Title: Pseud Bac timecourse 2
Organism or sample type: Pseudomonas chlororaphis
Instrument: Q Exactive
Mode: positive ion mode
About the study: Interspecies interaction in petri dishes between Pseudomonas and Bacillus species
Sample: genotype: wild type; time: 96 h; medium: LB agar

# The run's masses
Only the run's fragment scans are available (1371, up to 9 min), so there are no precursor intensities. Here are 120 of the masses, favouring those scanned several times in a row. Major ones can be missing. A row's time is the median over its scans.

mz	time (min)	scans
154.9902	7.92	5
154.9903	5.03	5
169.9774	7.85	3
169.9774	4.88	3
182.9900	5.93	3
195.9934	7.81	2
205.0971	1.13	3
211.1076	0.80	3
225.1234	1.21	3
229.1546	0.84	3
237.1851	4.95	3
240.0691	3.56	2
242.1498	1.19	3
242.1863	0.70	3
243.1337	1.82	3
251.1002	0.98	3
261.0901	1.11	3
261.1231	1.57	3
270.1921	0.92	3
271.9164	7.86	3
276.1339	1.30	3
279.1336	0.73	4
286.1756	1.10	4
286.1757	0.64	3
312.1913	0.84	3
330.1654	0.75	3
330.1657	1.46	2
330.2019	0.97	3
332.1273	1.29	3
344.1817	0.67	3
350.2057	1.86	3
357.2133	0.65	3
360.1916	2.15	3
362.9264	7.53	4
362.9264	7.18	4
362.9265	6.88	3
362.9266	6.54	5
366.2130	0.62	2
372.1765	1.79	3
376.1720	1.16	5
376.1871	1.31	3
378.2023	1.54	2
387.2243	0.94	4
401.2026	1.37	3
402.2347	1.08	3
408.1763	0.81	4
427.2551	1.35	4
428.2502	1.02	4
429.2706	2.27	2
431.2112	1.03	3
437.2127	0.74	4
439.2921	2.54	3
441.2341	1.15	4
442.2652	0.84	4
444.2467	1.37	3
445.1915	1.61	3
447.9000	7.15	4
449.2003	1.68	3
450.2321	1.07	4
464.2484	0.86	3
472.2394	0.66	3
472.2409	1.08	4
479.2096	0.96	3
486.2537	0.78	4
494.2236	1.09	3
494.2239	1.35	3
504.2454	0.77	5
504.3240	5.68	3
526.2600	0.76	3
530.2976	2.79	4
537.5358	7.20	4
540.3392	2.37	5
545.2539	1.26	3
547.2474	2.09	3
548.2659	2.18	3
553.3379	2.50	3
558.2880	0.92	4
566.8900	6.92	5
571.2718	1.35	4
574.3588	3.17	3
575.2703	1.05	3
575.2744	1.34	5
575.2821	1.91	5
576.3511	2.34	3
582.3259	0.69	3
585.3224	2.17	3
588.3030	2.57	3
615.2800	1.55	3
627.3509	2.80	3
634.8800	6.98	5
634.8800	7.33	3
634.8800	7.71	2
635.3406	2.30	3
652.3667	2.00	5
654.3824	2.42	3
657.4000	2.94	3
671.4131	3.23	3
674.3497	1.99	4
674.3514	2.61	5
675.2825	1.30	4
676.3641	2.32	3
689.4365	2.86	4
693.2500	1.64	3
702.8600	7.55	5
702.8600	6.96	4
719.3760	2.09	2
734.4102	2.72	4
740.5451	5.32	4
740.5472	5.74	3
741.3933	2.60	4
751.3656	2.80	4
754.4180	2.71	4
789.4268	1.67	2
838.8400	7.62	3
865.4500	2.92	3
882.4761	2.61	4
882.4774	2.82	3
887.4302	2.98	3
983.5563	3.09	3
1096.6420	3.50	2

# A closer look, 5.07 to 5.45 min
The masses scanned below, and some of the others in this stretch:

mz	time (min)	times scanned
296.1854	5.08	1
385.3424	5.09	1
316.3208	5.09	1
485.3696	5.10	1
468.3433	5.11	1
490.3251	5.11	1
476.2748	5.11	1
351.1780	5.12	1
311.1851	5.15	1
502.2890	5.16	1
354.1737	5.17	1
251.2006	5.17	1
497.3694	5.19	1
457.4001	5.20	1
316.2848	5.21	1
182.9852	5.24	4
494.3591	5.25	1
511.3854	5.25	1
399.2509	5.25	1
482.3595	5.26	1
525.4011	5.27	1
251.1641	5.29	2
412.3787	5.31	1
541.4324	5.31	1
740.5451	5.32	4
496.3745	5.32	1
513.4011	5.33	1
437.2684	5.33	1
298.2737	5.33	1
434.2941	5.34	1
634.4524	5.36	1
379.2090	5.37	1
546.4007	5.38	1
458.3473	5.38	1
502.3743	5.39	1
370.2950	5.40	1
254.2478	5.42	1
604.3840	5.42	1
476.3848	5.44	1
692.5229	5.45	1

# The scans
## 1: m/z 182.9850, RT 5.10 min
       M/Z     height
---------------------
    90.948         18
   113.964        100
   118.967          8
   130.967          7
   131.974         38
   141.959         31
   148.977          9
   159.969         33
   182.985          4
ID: Reads as inorganic or metal-containing ion. (p = 0.80)

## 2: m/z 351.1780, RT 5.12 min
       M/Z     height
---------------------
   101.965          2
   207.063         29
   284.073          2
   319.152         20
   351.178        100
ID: Ion formula C17H28NaO6+; adduct and structure open. (p = 0.90).
Assigned peaks: 207.063 C9H12NaO4+; 319.152 C16H24NaO5+ (CH4O lost); 351.178 precursor

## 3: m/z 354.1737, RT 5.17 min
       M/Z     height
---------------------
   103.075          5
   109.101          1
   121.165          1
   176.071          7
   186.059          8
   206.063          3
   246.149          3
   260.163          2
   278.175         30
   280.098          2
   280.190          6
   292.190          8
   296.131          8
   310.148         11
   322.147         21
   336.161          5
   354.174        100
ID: Likely formula C18H27NO4S ([M+H]+, ion C18H28NO4S+). (p = 0.86).
Assigned peaks: 103.075 C5H11O2+; 109.101 C8H13+; 176.071 C10H10NO2+; 186.059 C8H12NO2S+; 206.063 C11H12NOS+; 246.149 C15H20NO2+; 260.163 C16H22NO2+ (C2H6O2S lost); 278.175 C16H24NO3+ (C2H4OS lost); 280.190 C16H26NO3+ (C2H2OS lost); 292.190 C17H26NO3+ (CH2OS lost); 296.131 C15H22NO3S+ (C3H6O lost); 310.148 C16H24NO3S+ (C2H4O lost); 322.147 C17H24NO3S+ (CH4O lost); 336.161 C18H26NO3S+ (H2O lost); 354.174 precursor

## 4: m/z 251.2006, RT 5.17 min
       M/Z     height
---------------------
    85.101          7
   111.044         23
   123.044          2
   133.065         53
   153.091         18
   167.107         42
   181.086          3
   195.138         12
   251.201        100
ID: Ion formula C16H27O2+; adduct and structure open. (p = 1.00).
Assigned peaks: 85.101 C6H13+; 111.044 C6H7O2+; 123.044 C7H7O2+; 133.065 C9H9O+; 153.091 C9H13O2+ (C7H14 lost); 167.107 C10H15O2+ (C6H12 lost); 195.138 C12H19O2+ (C4H8 lost); 251.201 precursor

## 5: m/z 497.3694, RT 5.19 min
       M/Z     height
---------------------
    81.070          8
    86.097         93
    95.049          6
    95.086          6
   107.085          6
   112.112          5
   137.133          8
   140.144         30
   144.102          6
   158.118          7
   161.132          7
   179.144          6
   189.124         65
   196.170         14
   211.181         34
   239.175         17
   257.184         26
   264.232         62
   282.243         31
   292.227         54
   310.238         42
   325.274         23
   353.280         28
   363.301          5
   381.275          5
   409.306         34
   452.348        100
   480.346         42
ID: Ion formula C26H49N4O5+; adduct and structure open. (p = 0.99).
Assigned peaks: 81.070 C6H9+; 86.097 C5H12N+; 95.049 C6H7O+; 95.086 C7H11+; 107.085 C8H11+; 112.112 C7H14N+; 137.133 C10H17+; 140.144 C9H18N+; 144.102 C7H14NO2+; 158.118 C8H16NO2+; 161.132 C12H17+; 179.144 C12H19O+; 189.124 C8H17N2O3+; 196.170 C12H22NO+; 211.181 C12H23N2O+; 239.175 C13H23N2O2+; 264.232 C17H30NO+; 282.243 C17H32NO2+; 292.227 C18H30NO2+; 310.238 C18H32NO3+; 325.274 C20H37O3+; 353.280 C20H37N2O3+; 363.301 C22H39N2O2+; 381.275 C21H37N2O4+; 409.306 C23H41N2O4+ (C3H8N2O lost); 452.348 C25H46N3O4+ (CH3NO lost)

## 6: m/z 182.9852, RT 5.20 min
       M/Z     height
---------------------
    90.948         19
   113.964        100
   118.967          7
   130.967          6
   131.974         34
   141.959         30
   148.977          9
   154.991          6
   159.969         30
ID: Reads as inorganic or metal-containing ion. (p = 0.80)

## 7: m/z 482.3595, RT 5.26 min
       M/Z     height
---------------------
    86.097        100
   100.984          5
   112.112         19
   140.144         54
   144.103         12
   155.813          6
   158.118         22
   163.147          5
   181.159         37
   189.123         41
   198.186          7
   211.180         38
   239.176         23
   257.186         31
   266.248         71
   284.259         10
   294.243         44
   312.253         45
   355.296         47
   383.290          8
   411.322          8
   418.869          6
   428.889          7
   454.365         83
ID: Likely formula C26H47N3O5 ([M+H]+, ion C26H48N3O5+). (p = 0.92). Class: Peptidomimetics.
Assigned peaks: 86.097 C5H12N+; 112.112 C7H14N+; 140.144 C9H18N+; 144.103 C7H14NO2+; 158.118 C8H16NO2+; 163.147 C12H19+; 181.159 C12H21O+; 189.123 C8H17N2O3+; 198.186 C12H24NO+; 211.180 C12H23N2O+; 239.176 C13H23N2O2+; 257.186 C13H25N2O3+; 266.248 C17H32NO+; 284.259 C17H34NO2+; 294.243 C18H32NO2+; 312.253 C18H34NO3+; 355.296 C20H39N2O3+; 383.290 C21H39N2O4+ (C5H9NO lost); 411.322 C23H43N2O4+ (C3H5NO lost); 454.365 C25H48N3O4+ (CO lost)

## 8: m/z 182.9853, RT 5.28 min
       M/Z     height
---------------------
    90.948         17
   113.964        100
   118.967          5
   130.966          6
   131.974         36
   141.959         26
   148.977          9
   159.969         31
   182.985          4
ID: Reads as inorganic or metal-containing ion. (p = 0.80)

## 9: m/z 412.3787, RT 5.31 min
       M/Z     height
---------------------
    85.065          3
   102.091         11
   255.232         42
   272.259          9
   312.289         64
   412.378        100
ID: Likely formula C25H49NO3 ([M+H]+, ion C25H50NO3+). (p = 0.90). Class: Fatty Acyls.
Assigned peaks: 85.065 C5H9O+; 102.091 C5H12NO+; 255.232 C16H31O2+; 272.259 C16H34NO2+; 312.289 C19H38NO2+; 412.378 precursor
Chance of each structure for C25H49NO3 [M+H]+: CCCCCCCCCCCCCC(=O)OCCN1C(C)(C)CC(O)CC1(C)C (in silico): 0.18; something else: 0.82

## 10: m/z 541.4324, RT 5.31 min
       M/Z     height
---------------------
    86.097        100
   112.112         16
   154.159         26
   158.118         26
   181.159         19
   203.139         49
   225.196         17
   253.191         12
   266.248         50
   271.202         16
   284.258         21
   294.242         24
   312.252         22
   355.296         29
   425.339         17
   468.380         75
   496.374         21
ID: Likely formula C29H53N3O5 ([M+NH4]+, ion C29H57N4O5+). (p = 0.91). Class: Peptidomimetics.
Assigned peaks: 86.097 C5H12N+; 112.112 C7H14N+; 154.159 C10H20N+; 158.118 C8H16NO2+; 181.159 C12H21O+; 203.139 C9H19N2O3+; 225.196 C13H25N2O+; 253.191 C14H25N2O2+; 266.248 C17H32NO+; 271.202 C14H27N2O3+; 284.258 C17H34NO2+; 294.242 C18H32NO2+; 355.296 C20H39N2O3+; 425.339 C24H45N2O4+; 468.380 C26H50N3O4+ (C3H7NO lost); 496.374 C27H50N3O5+ (C2H7N lost)

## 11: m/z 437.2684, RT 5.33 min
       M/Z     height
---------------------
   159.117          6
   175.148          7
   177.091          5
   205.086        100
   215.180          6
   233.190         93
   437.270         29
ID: Ion formula C28H37O4+; adduct and structure open. (p = 0.91).
Assigned peaks: 159.117 C12H15+; 175.148 C13H19+; 177.091 C11H13O2+; 205.086 C12H13O3+; 215.180 C16H23+; 233.190 C16H25O+; 437.270 precursor

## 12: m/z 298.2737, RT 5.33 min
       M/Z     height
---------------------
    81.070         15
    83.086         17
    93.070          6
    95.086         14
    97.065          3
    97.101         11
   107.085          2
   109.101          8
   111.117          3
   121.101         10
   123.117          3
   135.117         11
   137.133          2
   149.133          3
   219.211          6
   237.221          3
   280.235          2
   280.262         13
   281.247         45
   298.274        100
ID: Ion formula C18H36NO2+; adduct and structure open. (p = 1.00).
Assigned peaks: 81.070 C6H9+; 83.086 C6H11+; 93.070 C7H9+; 95.086 C7H11+; 97.065 C6H9O+; 97.101 C7H13+; 107.085 C8H11+; 109.101 C8H13+; 111.117 C8H15+; 121.101 C9H13+; 123.117 C9H15+; 135.117 C10H15+; 137.133 C10H17+; 149.133 C11H17+; 219.211 C16H27+; 237.221 C16H29O+ (C2H7NO lost); 281.247 C18H33O2+ (NH3 lost); 298.274 precursor

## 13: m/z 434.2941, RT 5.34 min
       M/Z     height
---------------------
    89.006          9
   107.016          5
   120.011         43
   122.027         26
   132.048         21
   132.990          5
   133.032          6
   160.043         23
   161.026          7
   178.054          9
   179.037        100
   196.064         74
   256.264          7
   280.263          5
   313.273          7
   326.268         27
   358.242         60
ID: Likely formula C22H43NO5S ([M+H]+, ion C22H44NO5S+). (p = 0.98). Class: Carboxylic acids and derivatives.
Assigned peaks: 89.006 C3H5OS+; 107.016 C3H7O2S+; 120.011 C3H6NO2S+; 122.027 C3H8NO2S+; 132.048 C5H10NOS+; 133.032 C5H9O2S+; 160.043 C6H10NO2S+; 161.026 C6H9O3S+; 178.054 C6H12NO3S+; 179.037 C6H11O4S+; 196.064 C6H14NO4S+; 256.264 C16H34NO+; 280.263 C18H34NO+; 313.273 C19H37O3+; 326.268 C19H36NO3+; 358.242 C19H36NO3S+ (C3H8O2 lost)
Chance of each structure for C22H43NO5S [M+H]+: CCCCCCCCCCCCCCCC(=O)NC(CSCC(O)CO)C(=O)O: 0.50; CCCCCCCCCCCCCCCC(=O)NC(CSC(CO)CO)C(=O)O: 0.09; something else: 0.41

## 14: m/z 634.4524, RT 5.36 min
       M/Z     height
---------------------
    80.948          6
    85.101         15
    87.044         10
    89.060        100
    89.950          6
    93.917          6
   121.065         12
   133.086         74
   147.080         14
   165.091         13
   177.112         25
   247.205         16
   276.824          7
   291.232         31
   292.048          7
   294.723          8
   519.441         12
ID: C33H60O10, [M+NH4]+: Nonoxynol-9 or an isomer (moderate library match). C(COCCOCCOc1ccc(CCCCCCCCC)cc1)OCCOCCOCCOCCOCCOCCO.
Assigned peaks: 85.101 C6H13+; 87.044 C4H7O2+; 89.060 C4H9O2+; 121.065 C8H9O+; 133.086 C6H13O3+; 147.080 C10H11O+; 165.091 C10H13O2+; 177.112 C8H17O4+; 247.205 C17H27O+; 291.232 C19H31O2+

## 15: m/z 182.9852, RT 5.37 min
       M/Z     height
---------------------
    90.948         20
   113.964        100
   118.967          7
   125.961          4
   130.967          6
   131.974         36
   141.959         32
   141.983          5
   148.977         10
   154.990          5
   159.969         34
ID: Reads as inorganic or metal-containing ion. (p = 0.80)

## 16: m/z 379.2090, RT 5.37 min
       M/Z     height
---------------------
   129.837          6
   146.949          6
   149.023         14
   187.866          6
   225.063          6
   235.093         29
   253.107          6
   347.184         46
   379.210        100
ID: Best ion formula, uncertain: C19H32NaO6+. (p = 0.68).
Assigned peaks: 149.023 C8H5O3+; 235.093 C11H16NaO4+; 253.107 C13H17O5+; 347.184 C18H28NaO5+ (CH4O lost); 379.210 precursor

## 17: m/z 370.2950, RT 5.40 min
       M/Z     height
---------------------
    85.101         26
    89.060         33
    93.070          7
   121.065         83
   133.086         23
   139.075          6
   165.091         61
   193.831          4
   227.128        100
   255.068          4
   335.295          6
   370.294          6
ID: Likely formula C21H36O4 ([M+NH4]+, ion C21H40NO4+). (p = 0.98).
Assigned peaks: 85.101 C6H13+; 93.070 C7H9+; 121.065 C8H9O+; 139.075 C8H11O2+; 165.091 C10H13O2+; 227.128 C12H19O4+; 370.294 precursor
Chance of each structure for C21H36O4 [M+NH4]+: CCCCCCC(C)(C)c1ccc(OCCOCCOCCO)cc1: 0.29; something else: 0.71

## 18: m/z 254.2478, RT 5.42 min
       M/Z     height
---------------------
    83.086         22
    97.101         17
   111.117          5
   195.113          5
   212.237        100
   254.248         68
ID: Ion formula C16H32NO+; adduct and structure open. (p = 0.95).
Assigned peaks: 83.086 C6H11+; 97.101 C7H13+; 111.117 C8H15+; 212.237 C14H30N+ (C2H2O lost); 254.248 precursor
Chance of each structure: N-[(Z)-tetradec-7-enyl]acetamide, CCCCCCC=CCCCCCCNC(C)=O as [M+H]+: 0.20; N-(3-hydroxytetradecan-2-yl)acetamide, CCCCCCCCCCCC(O)C(C)NC(C)=O as [M+H-H2O]+: 0.05; something else: 0.75

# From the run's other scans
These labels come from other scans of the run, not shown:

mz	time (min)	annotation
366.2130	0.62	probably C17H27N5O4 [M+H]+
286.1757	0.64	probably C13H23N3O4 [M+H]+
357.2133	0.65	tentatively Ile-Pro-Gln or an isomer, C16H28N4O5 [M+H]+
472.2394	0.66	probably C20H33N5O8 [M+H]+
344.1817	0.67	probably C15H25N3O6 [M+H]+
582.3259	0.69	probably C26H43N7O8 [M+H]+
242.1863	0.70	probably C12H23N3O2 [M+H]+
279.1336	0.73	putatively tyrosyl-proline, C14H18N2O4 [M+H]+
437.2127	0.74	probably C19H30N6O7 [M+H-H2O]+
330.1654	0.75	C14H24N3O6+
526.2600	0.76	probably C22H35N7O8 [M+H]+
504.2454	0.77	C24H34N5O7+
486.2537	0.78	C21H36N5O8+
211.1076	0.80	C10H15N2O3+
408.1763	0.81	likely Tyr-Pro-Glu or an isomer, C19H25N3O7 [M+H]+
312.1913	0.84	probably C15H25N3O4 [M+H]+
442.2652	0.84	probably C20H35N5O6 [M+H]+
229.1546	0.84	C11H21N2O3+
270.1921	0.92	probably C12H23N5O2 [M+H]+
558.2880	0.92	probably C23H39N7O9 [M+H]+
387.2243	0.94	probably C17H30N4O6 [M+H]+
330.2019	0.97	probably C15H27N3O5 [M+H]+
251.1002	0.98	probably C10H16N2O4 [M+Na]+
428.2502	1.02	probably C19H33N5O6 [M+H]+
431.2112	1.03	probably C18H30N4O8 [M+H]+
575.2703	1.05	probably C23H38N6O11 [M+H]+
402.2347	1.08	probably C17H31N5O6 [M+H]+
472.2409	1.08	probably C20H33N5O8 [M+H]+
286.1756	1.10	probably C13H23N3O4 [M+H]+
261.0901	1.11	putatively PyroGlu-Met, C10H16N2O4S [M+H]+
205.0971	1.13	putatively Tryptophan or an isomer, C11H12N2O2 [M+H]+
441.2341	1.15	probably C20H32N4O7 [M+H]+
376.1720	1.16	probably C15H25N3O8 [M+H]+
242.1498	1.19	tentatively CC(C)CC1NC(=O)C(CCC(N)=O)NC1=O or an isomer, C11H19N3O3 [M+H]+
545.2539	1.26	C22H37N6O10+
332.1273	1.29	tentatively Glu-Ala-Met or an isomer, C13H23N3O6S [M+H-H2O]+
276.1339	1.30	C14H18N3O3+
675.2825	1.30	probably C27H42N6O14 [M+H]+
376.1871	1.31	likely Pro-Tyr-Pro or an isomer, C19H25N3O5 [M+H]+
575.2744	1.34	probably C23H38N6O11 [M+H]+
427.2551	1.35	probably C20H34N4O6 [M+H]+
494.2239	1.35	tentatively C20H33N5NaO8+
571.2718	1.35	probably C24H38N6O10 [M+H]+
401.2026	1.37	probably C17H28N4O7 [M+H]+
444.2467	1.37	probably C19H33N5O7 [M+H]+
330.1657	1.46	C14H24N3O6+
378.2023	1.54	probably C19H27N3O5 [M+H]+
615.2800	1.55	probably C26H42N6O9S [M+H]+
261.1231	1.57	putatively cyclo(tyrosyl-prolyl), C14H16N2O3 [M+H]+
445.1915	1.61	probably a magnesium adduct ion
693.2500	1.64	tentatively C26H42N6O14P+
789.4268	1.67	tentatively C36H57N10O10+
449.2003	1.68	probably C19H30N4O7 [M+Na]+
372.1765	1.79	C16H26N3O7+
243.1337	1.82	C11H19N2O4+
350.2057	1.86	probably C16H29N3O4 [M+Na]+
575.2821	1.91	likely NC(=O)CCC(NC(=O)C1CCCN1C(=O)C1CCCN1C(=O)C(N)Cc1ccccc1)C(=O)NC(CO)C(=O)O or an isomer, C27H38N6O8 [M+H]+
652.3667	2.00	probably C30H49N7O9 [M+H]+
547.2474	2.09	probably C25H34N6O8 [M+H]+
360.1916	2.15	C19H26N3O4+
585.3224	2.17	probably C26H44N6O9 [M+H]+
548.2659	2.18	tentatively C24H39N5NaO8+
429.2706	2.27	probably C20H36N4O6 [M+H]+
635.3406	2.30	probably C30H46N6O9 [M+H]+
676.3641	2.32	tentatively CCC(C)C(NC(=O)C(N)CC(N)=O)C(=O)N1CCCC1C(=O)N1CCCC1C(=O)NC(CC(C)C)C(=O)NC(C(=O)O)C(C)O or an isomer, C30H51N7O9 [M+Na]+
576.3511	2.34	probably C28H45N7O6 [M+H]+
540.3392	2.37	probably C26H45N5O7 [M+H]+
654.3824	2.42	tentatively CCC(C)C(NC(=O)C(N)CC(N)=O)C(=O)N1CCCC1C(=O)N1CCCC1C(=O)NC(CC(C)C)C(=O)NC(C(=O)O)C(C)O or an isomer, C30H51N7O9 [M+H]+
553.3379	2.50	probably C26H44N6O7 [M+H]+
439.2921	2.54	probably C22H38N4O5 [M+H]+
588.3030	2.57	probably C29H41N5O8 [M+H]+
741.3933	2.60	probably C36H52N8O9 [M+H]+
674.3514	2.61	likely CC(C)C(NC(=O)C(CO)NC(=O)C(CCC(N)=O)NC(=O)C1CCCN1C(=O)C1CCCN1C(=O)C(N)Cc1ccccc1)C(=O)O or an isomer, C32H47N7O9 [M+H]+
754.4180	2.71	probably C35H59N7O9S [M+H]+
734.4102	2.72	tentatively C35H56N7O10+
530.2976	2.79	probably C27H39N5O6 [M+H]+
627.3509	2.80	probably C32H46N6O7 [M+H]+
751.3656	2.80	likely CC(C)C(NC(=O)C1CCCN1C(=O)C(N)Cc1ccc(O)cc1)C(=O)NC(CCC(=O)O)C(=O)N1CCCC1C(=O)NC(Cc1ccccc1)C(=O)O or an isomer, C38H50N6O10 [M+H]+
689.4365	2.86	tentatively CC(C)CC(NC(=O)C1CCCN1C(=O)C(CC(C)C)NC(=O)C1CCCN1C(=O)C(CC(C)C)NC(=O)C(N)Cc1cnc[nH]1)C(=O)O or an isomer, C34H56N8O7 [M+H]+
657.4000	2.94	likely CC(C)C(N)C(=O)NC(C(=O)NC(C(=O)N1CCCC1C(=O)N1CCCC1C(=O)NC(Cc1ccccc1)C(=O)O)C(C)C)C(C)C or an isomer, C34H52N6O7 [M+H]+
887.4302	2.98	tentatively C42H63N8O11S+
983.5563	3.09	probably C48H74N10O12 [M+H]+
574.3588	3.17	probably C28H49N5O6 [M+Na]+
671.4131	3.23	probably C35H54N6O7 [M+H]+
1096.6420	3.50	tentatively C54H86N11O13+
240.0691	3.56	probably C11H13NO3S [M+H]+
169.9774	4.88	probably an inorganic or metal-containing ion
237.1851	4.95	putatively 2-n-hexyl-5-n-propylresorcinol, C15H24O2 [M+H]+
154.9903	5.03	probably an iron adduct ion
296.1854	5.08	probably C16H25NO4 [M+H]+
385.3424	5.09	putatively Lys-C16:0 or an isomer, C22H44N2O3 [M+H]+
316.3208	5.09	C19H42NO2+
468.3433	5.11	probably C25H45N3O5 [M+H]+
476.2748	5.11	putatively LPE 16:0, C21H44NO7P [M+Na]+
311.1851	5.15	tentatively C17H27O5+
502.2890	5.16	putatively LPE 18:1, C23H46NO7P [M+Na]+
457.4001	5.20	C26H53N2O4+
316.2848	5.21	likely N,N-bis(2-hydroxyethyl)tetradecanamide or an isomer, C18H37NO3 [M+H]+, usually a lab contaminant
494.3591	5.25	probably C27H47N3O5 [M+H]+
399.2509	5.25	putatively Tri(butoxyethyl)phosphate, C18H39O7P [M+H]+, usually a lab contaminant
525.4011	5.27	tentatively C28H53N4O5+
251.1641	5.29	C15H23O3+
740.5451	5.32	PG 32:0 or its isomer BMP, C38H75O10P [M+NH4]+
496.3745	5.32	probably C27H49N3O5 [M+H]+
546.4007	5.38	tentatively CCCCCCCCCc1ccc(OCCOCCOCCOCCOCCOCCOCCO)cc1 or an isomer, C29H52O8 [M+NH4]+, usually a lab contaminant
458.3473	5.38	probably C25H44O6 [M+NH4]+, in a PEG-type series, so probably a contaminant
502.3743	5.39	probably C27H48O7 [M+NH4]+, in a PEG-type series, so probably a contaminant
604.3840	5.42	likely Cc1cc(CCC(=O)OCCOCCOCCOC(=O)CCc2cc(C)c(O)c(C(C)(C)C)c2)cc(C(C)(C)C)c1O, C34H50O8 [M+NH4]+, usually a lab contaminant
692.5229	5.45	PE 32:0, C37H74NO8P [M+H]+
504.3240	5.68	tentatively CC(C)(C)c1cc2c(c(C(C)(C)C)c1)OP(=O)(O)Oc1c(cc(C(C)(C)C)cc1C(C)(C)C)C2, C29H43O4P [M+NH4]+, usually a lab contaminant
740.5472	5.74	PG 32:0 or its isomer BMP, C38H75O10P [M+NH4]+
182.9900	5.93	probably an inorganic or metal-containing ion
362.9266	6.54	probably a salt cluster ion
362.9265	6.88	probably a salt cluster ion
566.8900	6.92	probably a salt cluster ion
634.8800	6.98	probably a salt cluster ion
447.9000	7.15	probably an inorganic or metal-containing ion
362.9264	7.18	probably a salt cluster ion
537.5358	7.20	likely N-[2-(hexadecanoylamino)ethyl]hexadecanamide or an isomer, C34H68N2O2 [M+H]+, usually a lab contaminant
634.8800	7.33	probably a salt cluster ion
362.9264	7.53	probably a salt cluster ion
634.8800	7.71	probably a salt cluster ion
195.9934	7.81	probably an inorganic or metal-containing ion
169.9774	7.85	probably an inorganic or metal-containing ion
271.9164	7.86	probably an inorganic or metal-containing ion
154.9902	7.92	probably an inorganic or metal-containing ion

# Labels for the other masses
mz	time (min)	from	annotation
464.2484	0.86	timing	probably [M+Na]+ of the molecule that gives 442.2652 (C20H35N5O6)
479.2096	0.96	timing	probably [2M+Na]+ of the molecule that gives 251.1002 (C10H16N2O4)
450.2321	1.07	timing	probably [M+Na]+ of the molecule that gives 428.2502 (C19H33N5O6)
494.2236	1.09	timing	probably [M+Na]+ of the molecule that gives 472.2409 (C20H33N5O8)
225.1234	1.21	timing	probably [M+H-NH3]+ of the molecule that gives 242.1498 (tentatively CC(C)CC1NC(=O)C(CCC(N)=O)NC1=O or an isomer)
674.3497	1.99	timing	probably [M+Na]+ of the molecule that gives 652.3667 (C30H49N7O9)
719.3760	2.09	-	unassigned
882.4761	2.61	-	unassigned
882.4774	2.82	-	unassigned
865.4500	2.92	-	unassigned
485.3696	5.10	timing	probably [M+NH4]+ of the molecule that gives 468.3433 (C25H45N3O5)
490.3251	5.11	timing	probably [M+Na]+ of the molecule that gives 468.3433 (C25H45N3O5)
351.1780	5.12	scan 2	C17H28NaO6+
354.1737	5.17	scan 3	probably C18H27NO4S [M+H]+
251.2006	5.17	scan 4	C16H27O2+
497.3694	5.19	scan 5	C26H49N4O5+
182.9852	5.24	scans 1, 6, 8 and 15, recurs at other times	probably an inorganic or metal-containing ion (perhaps background, or a peak's tail)
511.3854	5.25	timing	probably [M+NH4]+ of the molecule that gives 494.3591 (C27H47N3O5)
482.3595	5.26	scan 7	probably C26H47N3O5 [M+H]+
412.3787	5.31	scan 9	probably C25H49NO3 [M+H]+
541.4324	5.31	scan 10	probably C29H53N3O5 [M+NH4]+
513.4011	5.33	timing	probably [M+NH4]+ of the molecule that gives 496.3745 (C27H49N3O5)
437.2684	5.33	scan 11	C28H37O4+
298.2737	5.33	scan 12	C18H36NO2+
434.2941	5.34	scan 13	probably C22H43NO5S [M+H]+
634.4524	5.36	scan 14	tentatively Nonoxynol-9 or an isomer, C33H60O10 [M+NH4]+, usually a lab contaminant
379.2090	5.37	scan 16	tentatively C19H32NaO6+
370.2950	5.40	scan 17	probably C21H36O4 [M+NH4]+, in a PEG-type series, so probably a contaminant
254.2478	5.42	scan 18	C16H32NO+
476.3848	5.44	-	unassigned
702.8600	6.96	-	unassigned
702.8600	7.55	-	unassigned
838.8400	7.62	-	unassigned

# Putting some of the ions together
- At 0.84 min, 2 masses probably come from one molecule, C20H35N5O6: 442.2652 [M+H]+ and 464.2484 [M+Na]+.
- At 0.98 min, 2 masses probably come from one molecule, C10H16N2O4: 251.1002 [M+Na]+ and 479.2096 [2M+Na]+.
- At 1.02 min, 2 masses probably come from one molecule, C19H33N5O6: 428.2502 [M+H]+ and 450.2321 [M+Na]+.
- At 1.08 min, 2 masses probably come from one molecule, C20H33N5O8: 472.2409 [M+H]+ and 494.2236 [M+Na]+.
- At 1.19 min, 2 masses probably come from one molecule, tentatively CC(C)CC1NC(=O)C(CCC(N)=O)NC1=O or an isomer (C11H19N3O3): 242.1498 [M+H]+ and 225.1234 [M+H-NH3]+.
- At 2.00 min, 2 masses probably come from one molecule, C30H49N7O9: 652.3667 [M+H]+ and 674.3497 [M+Na]+.
- At 5.11 min, 3 masses probably come from one molecule, C25H45N3O5: 468.3433 [M+H]+, 490.3251 [M+Na]+ and 485.3696 [M+NH4]+.
- At 5.25 min, 2 masses probably come from one molecule, C27H47N3O5: 494.3591 [M+H]+ and 511.3854 [M+NH4]+.
- At 5.32 min, 2 masses probably come from one molecule, C27H49N3O5: 496.3745 [M+H]+ and 513.4011 [M+NH4]+.